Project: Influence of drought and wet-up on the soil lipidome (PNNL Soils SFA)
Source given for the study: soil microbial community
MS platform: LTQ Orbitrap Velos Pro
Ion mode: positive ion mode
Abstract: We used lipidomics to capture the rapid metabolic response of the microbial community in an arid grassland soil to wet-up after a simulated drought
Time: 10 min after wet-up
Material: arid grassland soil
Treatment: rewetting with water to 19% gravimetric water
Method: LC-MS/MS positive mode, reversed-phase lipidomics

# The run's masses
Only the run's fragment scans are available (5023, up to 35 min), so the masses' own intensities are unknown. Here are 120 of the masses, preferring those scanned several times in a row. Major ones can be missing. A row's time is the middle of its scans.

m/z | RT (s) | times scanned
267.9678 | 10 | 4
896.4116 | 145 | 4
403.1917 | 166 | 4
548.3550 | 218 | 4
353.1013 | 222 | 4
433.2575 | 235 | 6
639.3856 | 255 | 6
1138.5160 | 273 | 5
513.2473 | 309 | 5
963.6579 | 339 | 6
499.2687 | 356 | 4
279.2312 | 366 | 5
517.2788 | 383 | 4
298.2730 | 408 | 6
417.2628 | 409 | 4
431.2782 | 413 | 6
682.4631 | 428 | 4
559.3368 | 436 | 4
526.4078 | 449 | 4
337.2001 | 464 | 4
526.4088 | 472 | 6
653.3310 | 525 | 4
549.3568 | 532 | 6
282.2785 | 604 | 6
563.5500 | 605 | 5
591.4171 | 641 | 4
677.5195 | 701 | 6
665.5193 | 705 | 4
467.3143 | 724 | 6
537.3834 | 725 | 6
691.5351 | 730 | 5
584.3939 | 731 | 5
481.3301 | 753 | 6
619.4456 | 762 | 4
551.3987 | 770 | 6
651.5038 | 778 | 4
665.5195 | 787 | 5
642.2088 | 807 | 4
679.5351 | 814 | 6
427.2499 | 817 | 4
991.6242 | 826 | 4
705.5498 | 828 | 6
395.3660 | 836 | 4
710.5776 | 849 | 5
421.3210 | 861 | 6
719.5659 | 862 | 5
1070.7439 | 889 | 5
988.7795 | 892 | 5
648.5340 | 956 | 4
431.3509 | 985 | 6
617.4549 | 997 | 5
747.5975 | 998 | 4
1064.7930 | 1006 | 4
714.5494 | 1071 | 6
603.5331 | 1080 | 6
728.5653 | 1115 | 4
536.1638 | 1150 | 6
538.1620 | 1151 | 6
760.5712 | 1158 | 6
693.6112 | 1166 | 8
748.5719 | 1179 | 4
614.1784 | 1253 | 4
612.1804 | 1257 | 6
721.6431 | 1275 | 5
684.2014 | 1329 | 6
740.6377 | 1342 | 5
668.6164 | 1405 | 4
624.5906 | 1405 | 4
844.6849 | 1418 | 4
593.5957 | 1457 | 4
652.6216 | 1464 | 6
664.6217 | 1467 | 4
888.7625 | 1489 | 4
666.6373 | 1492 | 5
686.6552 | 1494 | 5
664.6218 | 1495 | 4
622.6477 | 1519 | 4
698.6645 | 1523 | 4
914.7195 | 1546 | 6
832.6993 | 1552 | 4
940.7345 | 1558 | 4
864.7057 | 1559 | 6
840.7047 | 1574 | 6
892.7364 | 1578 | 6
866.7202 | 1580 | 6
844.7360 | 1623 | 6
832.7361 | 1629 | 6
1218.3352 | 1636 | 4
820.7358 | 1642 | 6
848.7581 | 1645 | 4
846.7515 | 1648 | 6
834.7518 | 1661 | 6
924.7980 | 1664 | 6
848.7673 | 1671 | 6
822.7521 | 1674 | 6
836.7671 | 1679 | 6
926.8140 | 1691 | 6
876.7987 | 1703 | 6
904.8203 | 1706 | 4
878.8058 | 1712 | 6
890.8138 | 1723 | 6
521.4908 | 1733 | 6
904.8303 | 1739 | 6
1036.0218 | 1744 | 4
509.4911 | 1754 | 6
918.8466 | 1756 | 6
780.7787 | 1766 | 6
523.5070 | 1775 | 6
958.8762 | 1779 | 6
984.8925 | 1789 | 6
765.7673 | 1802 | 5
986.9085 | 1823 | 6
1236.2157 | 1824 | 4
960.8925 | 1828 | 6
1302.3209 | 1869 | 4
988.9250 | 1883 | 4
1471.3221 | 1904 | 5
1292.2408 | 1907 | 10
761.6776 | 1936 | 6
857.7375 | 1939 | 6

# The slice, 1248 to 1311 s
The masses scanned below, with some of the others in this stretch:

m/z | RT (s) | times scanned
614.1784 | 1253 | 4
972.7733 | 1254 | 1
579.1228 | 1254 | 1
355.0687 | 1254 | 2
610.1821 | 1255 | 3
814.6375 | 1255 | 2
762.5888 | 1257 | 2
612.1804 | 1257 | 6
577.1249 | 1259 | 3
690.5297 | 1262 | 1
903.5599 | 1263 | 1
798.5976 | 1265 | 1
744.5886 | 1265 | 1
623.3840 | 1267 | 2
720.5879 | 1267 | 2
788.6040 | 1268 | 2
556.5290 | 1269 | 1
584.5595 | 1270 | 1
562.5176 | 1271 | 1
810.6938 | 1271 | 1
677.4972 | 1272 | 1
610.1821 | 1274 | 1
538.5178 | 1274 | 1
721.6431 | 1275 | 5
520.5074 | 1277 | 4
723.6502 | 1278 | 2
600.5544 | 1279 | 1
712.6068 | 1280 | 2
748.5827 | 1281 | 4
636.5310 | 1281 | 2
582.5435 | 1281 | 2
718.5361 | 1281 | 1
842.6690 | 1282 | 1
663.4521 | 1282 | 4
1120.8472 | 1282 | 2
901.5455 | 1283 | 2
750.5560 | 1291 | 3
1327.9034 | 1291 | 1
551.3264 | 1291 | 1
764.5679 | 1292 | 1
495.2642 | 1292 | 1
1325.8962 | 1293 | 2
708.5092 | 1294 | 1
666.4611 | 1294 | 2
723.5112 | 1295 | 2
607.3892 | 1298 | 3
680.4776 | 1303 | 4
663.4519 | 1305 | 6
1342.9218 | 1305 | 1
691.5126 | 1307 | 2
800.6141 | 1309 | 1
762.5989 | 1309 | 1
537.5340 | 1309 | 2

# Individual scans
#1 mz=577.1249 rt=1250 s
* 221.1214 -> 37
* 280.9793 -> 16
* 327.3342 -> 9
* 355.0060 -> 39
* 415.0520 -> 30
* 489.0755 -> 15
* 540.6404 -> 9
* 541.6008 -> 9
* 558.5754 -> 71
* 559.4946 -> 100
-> Reads as siloxane background ion. This scan alone may not settle the call.

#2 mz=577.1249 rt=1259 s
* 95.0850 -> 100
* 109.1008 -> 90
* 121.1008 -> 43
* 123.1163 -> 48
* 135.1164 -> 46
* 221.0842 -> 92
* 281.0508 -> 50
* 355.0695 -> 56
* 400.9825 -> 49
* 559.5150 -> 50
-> Small ions: 135.1164 C10H15+, 123.1163 C9H15+, 121.1008 C9H13+, 109.1008 C8H13+, 95.0850 C7H11+.

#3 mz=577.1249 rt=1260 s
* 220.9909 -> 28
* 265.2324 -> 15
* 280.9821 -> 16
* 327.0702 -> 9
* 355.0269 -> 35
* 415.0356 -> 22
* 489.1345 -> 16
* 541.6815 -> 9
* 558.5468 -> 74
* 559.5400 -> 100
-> Reads as siloxane background ion. This scan alone may not settle the call.

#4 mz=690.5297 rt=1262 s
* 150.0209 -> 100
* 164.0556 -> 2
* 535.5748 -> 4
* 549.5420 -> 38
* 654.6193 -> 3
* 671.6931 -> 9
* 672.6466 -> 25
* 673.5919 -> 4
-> Reads as inorganic or metal-containing ion. This scan alone may not settle the call.

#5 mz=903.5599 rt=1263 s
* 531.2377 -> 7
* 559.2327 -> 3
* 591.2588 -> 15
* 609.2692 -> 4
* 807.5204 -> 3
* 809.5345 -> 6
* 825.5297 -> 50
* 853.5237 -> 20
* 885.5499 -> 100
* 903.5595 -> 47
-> Likely formula C55H74N4O7 ([M+H]+, ion C55H75N4O7+). Class: Tetrapyrroles and derivatives.
Peak formulas, by exact mass:
m/z 591.2588 C35H35N4O5+
m/z 609.2692 C35H37N4O6+
m/z 825.5297 C53H69N4O4+ loss of C2H6O3
m/z 853.5237 C54H69N4O5+
m/z 885.5499 C55H73N4O6+ loss of H2O
m/z 903.5595 C55H75N4O7+ (precursor)

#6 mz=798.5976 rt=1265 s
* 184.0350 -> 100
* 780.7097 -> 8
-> Ion formula probably C45H85NO8P+.

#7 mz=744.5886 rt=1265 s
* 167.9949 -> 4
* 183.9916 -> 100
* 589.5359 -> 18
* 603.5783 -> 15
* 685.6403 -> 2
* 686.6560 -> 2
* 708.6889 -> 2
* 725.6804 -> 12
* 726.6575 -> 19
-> Ion formula probably C42H83NO7P+. This scan alone may not settle the call.
Peak formulas, by exact mass:
m/z 183.9916 C7H5O4P+•

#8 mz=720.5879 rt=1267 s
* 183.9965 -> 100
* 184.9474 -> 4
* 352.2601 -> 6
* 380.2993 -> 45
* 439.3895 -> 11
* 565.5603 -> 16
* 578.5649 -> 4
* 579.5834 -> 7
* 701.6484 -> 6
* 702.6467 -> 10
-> Ion formula probably C40H83NO7P+. This scan alone may not settle the call.

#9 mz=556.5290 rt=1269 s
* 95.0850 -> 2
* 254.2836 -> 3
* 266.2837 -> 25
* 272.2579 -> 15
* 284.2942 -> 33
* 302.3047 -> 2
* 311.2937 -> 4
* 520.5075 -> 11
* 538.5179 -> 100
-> Probably Cer 34:0;O3, C34H69NO4, as [M+H]+.
Peak formulas, by exact mass:
m/z 266.2837 C18H36N+
m/z 272.2579 C16H34NO2+
m/z 284.2942 C18H38NO+
m/z 311.2937 C20H39O2+
m/z 520.5075 C34H66NO2+ loss of 2 H2O
m/z 538.5179 C34H68NO3+ loss of H2O

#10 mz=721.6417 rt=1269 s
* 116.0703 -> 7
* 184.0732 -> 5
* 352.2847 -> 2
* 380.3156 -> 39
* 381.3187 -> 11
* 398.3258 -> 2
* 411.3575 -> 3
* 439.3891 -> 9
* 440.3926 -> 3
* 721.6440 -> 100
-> Small ions: 116.0703 C5H10NO2+. Formula candidates: C44H85N2O5+ 0.22.

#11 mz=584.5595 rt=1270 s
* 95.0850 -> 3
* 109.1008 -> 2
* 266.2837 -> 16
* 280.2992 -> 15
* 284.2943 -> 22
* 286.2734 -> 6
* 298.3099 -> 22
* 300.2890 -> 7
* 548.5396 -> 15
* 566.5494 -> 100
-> A weak lead: Cer 36:0;O3, C36H73NO4, [M+H]+.
Peak formulas, by exact mass:
m/z 266.2837 C18H36N+
m/z 280.2992 C19H38N+
m/z 284.2943 C18H38NO+
m/z 286.2734 C17H36NO2+
m/z 298.3099 C19H40NO+
m/z 300.2890 C18H38NO2+
m/z 548.5396 C36H70NO2+ loss of 2 H2O
m/z 566.5494 C36H72NO3+ loss of H2O

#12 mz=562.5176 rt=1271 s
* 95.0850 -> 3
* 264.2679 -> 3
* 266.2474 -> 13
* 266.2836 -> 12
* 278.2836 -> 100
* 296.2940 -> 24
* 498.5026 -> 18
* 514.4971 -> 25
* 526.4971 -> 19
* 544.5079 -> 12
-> A weak lead: Cer 36:3;O2, C36H67NO3, [M+H]+.
Peak formulas, by exact mass:
m/z 266.2474 C17H32NO+
m/z 266.2836 C18H36N+
m/z 278.2836 C19H36N+
m/z 296.2940 C19H38NO+
m/z 498.5026 C35H64N+ loss of CH2O2 + H2O
m/z 514.4971 C35H64NO+ loss of CH4O2
m/z 526.4971 C36H64NO+ loss of 2 H2O
m/z 544.5079 C36H66NO2+ loss of H2O

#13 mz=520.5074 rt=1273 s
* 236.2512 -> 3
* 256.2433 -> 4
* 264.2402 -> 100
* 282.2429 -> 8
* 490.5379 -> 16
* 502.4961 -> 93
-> Ion formula probably C34H66NO2+. This scan alone may not settle the call. Much of the strong signal is not assigned to this ion.

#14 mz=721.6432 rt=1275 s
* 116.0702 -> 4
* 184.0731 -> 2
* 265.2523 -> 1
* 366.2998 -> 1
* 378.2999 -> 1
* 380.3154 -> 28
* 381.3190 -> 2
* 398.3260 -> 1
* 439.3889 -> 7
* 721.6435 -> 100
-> Formula candidates: C44H85N2O5+ 0.54. If C44H85N2O5+: assigned ions: 439.3889 C26H51N2O3+, 398.3260 C23H44NO4+, 380.3154 C23H42NO3+, 265.2523 C18H33O+, 116.0702 C5H10NO2+.

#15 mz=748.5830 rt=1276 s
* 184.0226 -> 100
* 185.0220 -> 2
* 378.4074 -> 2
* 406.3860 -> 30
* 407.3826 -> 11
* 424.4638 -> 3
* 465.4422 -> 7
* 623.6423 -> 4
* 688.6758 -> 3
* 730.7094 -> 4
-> Lipid PC 33:0 (C41H82NO8P, [M+H]+); chains and positions are not fixed. This scan alone may not settle the call.
Peak formulas, by exact mass:
m/z 184.0226 C7H6NO5+

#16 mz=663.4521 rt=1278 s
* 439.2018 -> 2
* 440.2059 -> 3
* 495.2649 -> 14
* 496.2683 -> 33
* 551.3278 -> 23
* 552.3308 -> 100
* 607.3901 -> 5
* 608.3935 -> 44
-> Likely formula C42H63O4P ([M+H]+, ion C42H64O4P+).

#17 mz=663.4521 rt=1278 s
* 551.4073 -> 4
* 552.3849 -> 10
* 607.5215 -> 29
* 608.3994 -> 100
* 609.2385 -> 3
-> Tentatively Tris(2,4-di-tert-butylphenyl)phosphate, CC(C)(C)c1ccc(OP(=O)(Oc2ccc(C(C)(C)C)cc2C(C)(C)C)Oc2ccc(C(C)(C)C)cc2C(C)(C)C)c(C(C)(C)C)c1 (C42H63O4P, [M+H]+). This scan alone may not settle the call.
Chance of each structure for C42H63O4P [M+H]+:
Tris(2,4-di-tert-butylphenyl)phosphate, CC(C)(C)c1ccc(OP(=O)(Oc2ccc(C(C)(C)C)cc2C(C)(C)C)Oc2ccc(C(C)(C)C)cc2C(C)(C)C)c(C(C)(C)C)c1, p=55%
not listed, p=45%
Peak formulas, by exact mass:
m/z 608.3994 C38H57O4P+•

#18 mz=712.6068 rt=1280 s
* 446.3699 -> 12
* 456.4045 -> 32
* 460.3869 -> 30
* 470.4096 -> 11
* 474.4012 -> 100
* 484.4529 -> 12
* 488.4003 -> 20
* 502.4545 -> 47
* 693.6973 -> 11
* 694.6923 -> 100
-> The ion is C42H82NO7+. This scan alone may not settle the call.

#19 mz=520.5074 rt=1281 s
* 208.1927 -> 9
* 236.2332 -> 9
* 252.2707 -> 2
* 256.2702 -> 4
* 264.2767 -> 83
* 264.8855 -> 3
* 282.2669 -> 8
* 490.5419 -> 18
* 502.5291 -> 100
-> The ion is C34H66NO2+. This scan alone may not settle the call. Much of the strong signal is not assigned to this ion.

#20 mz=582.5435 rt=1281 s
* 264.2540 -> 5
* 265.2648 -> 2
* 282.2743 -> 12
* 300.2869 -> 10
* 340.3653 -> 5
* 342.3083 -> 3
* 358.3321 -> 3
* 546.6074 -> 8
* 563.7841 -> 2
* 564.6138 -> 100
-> The ion is C36H72NO4+. This scan alone may not settle the call. Much of the strong signal is not assigned to this ion.

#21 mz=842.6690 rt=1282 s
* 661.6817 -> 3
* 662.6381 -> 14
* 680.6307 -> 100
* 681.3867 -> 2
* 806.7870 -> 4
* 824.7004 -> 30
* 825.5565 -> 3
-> Likely formula C48H91NO10 ([M+H]+, ion C48H92NO10+). This scan alone may not settle the call.
Peak formulas, by exact mass:
m/z 680.6307 C46H82NO2+

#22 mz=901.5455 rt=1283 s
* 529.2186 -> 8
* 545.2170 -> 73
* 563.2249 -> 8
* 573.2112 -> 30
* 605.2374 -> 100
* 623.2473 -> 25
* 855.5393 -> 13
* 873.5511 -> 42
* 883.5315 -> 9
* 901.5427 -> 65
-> Ion formula probably C55H73N4O7+.
Chance of each structure for C55H72N4O7 [M+H]+:
C=Cc1c(C)c2cc3nc(c4c5[nH]c(cc6nc(cc1[nH]2)C(C=O)=C6CC)c(C)c5C(=O)C4(O)C(=O)OC)C(CCC(=O)OCC=C(C)CCCC(C)CCCC(C)CCCC(C)C)C3C, p=43%
not listed, p=57%
Peak formulas, by exact mass:
m/z 545.2170 C33H29N4O4+
m/z 563.2249 C33H31N4O5+
m/z 573.2112 C34H29N4O5+
m/z 605.2374 C35H33N4O6+
m/z 623.2473 C35H35N4O7+
m/z 855.5393 C54H71N4O5+ loss of CH2O2
m/z 873.5511 C54H73N4O6+ loss of CO
m/z 883.5315 C55H71N4O6+ loss of H2O
m/z 901.5427 C55H73N4O7+ (precursor)

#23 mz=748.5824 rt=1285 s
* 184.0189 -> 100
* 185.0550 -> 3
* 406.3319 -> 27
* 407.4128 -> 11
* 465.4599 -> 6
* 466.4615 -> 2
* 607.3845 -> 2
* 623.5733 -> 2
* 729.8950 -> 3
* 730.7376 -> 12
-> The ion is C41H83NO8P+. This scan alone may not settle the call.

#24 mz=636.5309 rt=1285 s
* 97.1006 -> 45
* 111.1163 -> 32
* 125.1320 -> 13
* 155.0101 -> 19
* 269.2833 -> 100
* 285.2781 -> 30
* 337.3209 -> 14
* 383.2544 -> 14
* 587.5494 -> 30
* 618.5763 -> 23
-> Probably PE O-30:0, C35H74NO6P, as [M+H]+.
Peak formulas, by exact mass:
m/z 97.1006 C7H13+
m/z 111.1163 C8H15+
m/z 125.1320 C9H17+
m/z 155.0101 C3H8O5P+
m/z 269.2833 C18H37O+
m/z 285.2781 C18H37O2+
m/z 383.2544 C18H40O6P+

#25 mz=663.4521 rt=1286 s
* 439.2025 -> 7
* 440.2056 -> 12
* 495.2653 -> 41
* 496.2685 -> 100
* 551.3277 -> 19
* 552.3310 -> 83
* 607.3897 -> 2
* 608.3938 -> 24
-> The ion is C42H64O4P+.

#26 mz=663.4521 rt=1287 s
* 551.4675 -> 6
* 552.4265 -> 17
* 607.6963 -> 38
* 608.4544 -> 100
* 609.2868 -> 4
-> The ion is C42H64O4P+. This scan alone may not settle the call. Much of the strong signal is not assigned to this ion.

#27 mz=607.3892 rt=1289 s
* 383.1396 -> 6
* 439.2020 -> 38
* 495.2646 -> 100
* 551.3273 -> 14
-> Likely formula C38H55O4P ([M+H]+, ion C38H56O4P+). Class: Organic phosphoric acids and derivatives.
Chance of each structure for C38H55O4P [M+H]+:
CC(C)(C)c1ccc(OP(=O)(Oc2ccc(C(C)(C)C)cc2C(C)(C)C)Oc2ccc(C(C)(C)C)cc2C(C)(C)C)cc1 (in silico), p=16%
(2-tert-butylphenyl) bis(2,4-ditert-butylphenyl) phosphate, CC(C)(C)c1ccc(OP(=O)(Oc2ccccc2C(C)(C)C)Oc2ccc(C(C)(C)C)cc2C(C)(C)C)c(C(C)(C)C)c1, p=4%
not listed, p=80%
Peak formulas, by exact mass:
m/z 383.1396 C22H24O4P+
m/z 439.2020 C26H32O4P+
m/z 495.2646 C30H40O4P+
m/z 551.3273 C34H48O4P+ loss of C4H8

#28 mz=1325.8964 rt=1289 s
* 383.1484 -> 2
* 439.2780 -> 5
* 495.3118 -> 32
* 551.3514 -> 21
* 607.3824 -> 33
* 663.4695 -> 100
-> The ion is C84H127O8P2+. This ion alone may not settle the call. Much of the strong signal is not assigned to this ion.

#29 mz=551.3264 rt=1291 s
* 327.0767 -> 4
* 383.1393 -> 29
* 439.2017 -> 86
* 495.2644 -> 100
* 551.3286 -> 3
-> Tentatively bis(2,4-ditert-butylphenyl) phenyl phosphate, CC(C)(C)c1ccc(OP(=O)(Oc2ccccc2)Oc2ccc(C(C)(C)C)cc2C(C)(C)C)c(C(C)(C)C)c1 (C34H47O4P, [M+H]+).
Chance of each structure for C34H47O4P [M+H]+:
bis(2,4-ditert-butylphenyl) phenyl phosphate, CC(C)(C)c1ccc(OP(=O)(Oc2ccccc2)Oc2ccc(C(C)(C)C)cc2C(C)(C)C)c(C(C)(C)C)c1, p=55%
not listed, p=45%
Peak formulas, by exact mass:
m/z 383.1393 C22H24O4P+
m/z 439.2017 C26H32O4P+
m/z 495.2644 C30H40O4P+ loss of C4H8
m/z 551.3286 C34H48O4P+ (precursor)

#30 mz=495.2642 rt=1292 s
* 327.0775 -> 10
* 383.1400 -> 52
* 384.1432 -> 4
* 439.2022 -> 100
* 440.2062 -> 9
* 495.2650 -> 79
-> Tentatively tris(4-tert-butylphenyl) phosphate, CC(C)(C)c1ccc(OP(=O)(Oc2ccc(C(C)(C)C)cc2)Oc2ccc(C(C)(C)C)cc2)cc1 (C30H39O4P, [M+H]+).
Chance of each structure for C30H39O4P [M+H]+:
tris(4-tert-butylphenyl) phosphate, CC(C)(C)c1ccc(OP(=O)(Oc2ccc(C(C)(C)C)cc2)Oc2ccc(C(C)(C)C)cc2)cc1, p=54%
Tris(tert-butylphenyl) phosphate, CC(C)(C)c1ccccc1OP(=O)(Oc1ccccc1C(C)(C)C)Oc1ccccc1C(C)(C)C, p=9%
tris[4-(2-methylpropyl)phenyl] phosphate, CC(C)Cc1ccc(OP(=O)(Oc2ccc(CC(C)C)cc2)Oc2ccc(CC(C)C)cc2)cc1, p=6%
not listed, p=31%
Peak formulas, by exact mass:
m/z 327.0775 C18H16O4P+
m/z 383.1400 C22H24O4P+
m/z 439.2022 C26H32O4P+ loss of C4H8
m/z 495.2650 C30H40O4P+ (precursor)

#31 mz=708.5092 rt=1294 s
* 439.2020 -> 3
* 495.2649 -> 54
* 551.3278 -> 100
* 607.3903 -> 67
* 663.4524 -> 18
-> Losses from the precursor: C2H7N to 663.4524. Formula candidates: C44H71NO4P+ 0.13.

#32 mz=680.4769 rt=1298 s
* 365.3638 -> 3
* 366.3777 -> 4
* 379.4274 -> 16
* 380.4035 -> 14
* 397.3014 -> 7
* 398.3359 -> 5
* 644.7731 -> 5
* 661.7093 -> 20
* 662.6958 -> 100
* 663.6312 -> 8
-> Ion formula probably C42H67NO4P+. This ion alone may not settle the call. Much of the strong signal is not assigned to this ion.

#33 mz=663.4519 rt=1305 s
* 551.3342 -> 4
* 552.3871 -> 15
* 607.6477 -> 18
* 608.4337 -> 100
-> Likely Tris(2,4-di-tert-butylphenyl)phosphate, CC(C)(C)c1ccc(OP(=O)(Oc2ccc(C(C)(C)C)cc2C(C)(C)C)Oc2ccc(C(C)(C)C)cc2C(C)(C)C)c(C(C)(C)C)c1 (C42H63O4P, [M+H]+). Class: Organic phosphoric acids and derivatives. This scan alone may not settle the call.
Chance of each structure for C42H63O4P [M+H]+:
Tris(2,4-di-tert-butylphenyl)phosphate, CC(C)(C)c1ccc(OP(=O)(Oc2ccc(C(C)(C)C)cc2C(C)(C)C)Oc2ccc(C(C)(C)C)cc2C(C)(C)C)c(C(C)(C)C)c1, p=77%
not listed, p=23%
Peak formulas, by exact mass:
m/z 608.4337 C39H61O3P+•

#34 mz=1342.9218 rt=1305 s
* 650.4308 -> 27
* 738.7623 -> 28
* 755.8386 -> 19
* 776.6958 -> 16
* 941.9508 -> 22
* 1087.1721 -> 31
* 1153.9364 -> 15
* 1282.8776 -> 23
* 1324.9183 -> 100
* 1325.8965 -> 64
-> The ion is C84H130NO8P2+. This ion alone may not settle the call.

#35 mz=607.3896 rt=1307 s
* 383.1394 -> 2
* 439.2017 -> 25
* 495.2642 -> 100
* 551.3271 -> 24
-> Likely formula C38H55O4P ([M+H]+, ion C38H56O4P+). Class: Organic phosphoric acids and derivatives.
Chance of each structure for C38H55O4P [M+H]+:
CC(C)(C)c1ccc(OP(=O)(Oc2ccc(C(C)(C)C)cc2C(C)(C)C)Oc2ccc(C(C)(C)C)cc2C(C)(C)C)cc1 (in silico), p=16%
(2-tert-butylphenyl) bis(2,4-ditert-butylphenyl) phosphate, CC(C)(C)c1ccc(OP(=O)(Oc2ccccc2C(C)(C)C)Oc2ccc(C(C)(C)C)cc2C(C)(C)C)c(C(C)(C)C)c1, p=4%
not listed, p=80%
Peak formulas, by exact mass:
m/z 439.2017 C26H32O4P+
m/z 495.2642 C30H40O4P+
m/z 551.3271 C34H48O4P+ loss of C4H8

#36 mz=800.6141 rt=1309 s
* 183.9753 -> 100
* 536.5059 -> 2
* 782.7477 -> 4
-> Ion formula probably C45H87NO8P+. Class: Glycerophospholipids. This scan alone may not settle the call.

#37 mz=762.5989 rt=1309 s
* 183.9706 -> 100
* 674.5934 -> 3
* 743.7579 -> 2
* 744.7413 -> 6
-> Ion formula probably C42H85NO8P+. Much of the strong signal is not assigned to this ion.

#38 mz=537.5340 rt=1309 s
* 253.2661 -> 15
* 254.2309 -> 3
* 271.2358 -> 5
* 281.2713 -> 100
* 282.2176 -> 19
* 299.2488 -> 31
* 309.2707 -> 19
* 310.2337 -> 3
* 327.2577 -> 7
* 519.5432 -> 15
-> [M+H]+ of C34H68N2O2; a weak lead is N-[2-(hexadecanoylamino)ethyl]hexadecanamide, CCCCCCCCCCCCCCCC(=O)NCCNC(=O)CCCCCCCCCCCCCCC or something close to it. Class: Fatty Acyls. This scan alone may not settle the call.

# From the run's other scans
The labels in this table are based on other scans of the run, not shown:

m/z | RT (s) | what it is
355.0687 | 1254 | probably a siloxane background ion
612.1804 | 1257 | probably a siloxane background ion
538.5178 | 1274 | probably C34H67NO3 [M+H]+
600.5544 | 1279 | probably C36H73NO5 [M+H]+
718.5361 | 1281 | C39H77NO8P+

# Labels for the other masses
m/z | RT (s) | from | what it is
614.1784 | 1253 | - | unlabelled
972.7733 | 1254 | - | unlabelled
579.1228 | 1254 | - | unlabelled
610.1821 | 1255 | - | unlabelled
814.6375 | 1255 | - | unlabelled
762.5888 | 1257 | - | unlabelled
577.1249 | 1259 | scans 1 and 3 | probably a siloxane background ion
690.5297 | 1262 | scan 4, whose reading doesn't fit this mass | unlabelled
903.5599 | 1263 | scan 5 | probably C55H74N4O7 [M+H]+
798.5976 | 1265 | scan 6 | tentatively C45H85NO8P+
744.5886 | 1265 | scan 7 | tentatively C42H83NO7P+
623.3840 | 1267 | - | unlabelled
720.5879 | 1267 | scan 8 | tentatively C40H83NO7P+
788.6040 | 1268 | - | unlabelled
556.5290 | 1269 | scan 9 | likely Cer 34:0;O3, C34H69NO4 [M+H]+
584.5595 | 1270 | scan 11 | tentatively Cer 36:0;O3, C36H73NO4 [M+H]+
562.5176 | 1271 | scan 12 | tentatively Cer 36:3;O2, C36H67NO3 [M+H]+
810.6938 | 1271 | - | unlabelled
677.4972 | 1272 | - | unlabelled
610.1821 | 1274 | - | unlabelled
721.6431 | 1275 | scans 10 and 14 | unlabelled
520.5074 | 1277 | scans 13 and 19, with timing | probably [M+H-H2O]+ of the molecule that gives 538.5178 (C34H67NO3)
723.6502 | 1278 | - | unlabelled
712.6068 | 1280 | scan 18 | probably C42H82NO7+
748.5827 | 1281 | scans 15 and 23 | likely PC 33:0, C41H82NO8P [M+H]+
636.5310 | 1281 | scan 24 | likely PE O-30:0, C35H74NO6P [M+H]+
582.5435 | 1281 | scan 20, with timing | probably [M+H-H2O]+ of the molecule that gives 600.5544 (C36H73NO5)
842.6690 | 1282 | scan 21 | probably C48H91NO10 [M+H]+
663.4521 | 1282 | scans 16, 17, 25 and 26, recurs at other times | tentatively Tris(2,4-di-tert-butylphenyl)phosphate, C42H63O4P [M+H]+, usually a lab contaminant (perhaps background, or a peak's tail)
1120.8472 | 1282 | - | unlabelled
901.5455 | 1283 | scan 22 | tentatively C55H73N4O7+
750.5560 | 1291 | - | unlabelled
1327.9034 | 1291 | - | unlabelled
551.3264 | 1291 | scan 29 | tentatively bis(2,4-ditert-butylphenyl) phenyl phosphate, C34H47O4P [M+H]+, usually a lab contaminant
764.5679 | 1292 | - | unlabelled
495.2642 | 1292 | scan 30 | tentatively tris(4-tert-butylphenyl) phosphate, C30H39O4P [M+H]+, usually a lab contaminant
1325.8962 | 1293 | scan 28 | probably C84H127O8P2+ (the spectrum may be mixed)
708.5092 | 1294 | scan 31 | unlabelled
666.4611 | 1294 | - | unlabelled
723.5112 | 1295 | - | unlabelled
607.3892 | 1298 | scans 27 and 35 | probably C38H55O4P [M+H]+
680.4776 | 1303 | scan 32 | tentatively C42H67NO4P+ (the spectrum may be mixed)
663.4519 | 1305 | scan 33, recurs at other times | likely Tris(2,4-di-tert-butylphenyl)phosphate, C42H63O4P [M+H]+, usually a lab contaminant (perhaps background, or a peak's tail)
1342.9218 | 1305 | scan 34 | probably C84H130NO8P2+
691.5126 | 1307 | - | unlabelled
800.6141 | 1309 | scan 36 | tentatively C45H87NO8P+
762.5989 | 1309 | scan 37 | tentatively C42H85NO8P+ (the spectrum may be mixed)
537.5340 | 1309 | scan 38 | tentatively N-[2-(hexadecanoylamino)ethyl]hexadecanamide or an isomer, C34H68N2O2 [M+H]+, usually a lab contaminant

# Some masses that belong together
- At 1274 s, 2 masses probably come from one molecule, C34H67NO3: 538.5178 [M+H]+ and 520.5074 [M+H-H2O]+.
- At 1279 s, 2 masses probably come from one molecule, C36H73NO5: 600.5544 [M+H]+ and 582.5435 [M+H-H2O]+.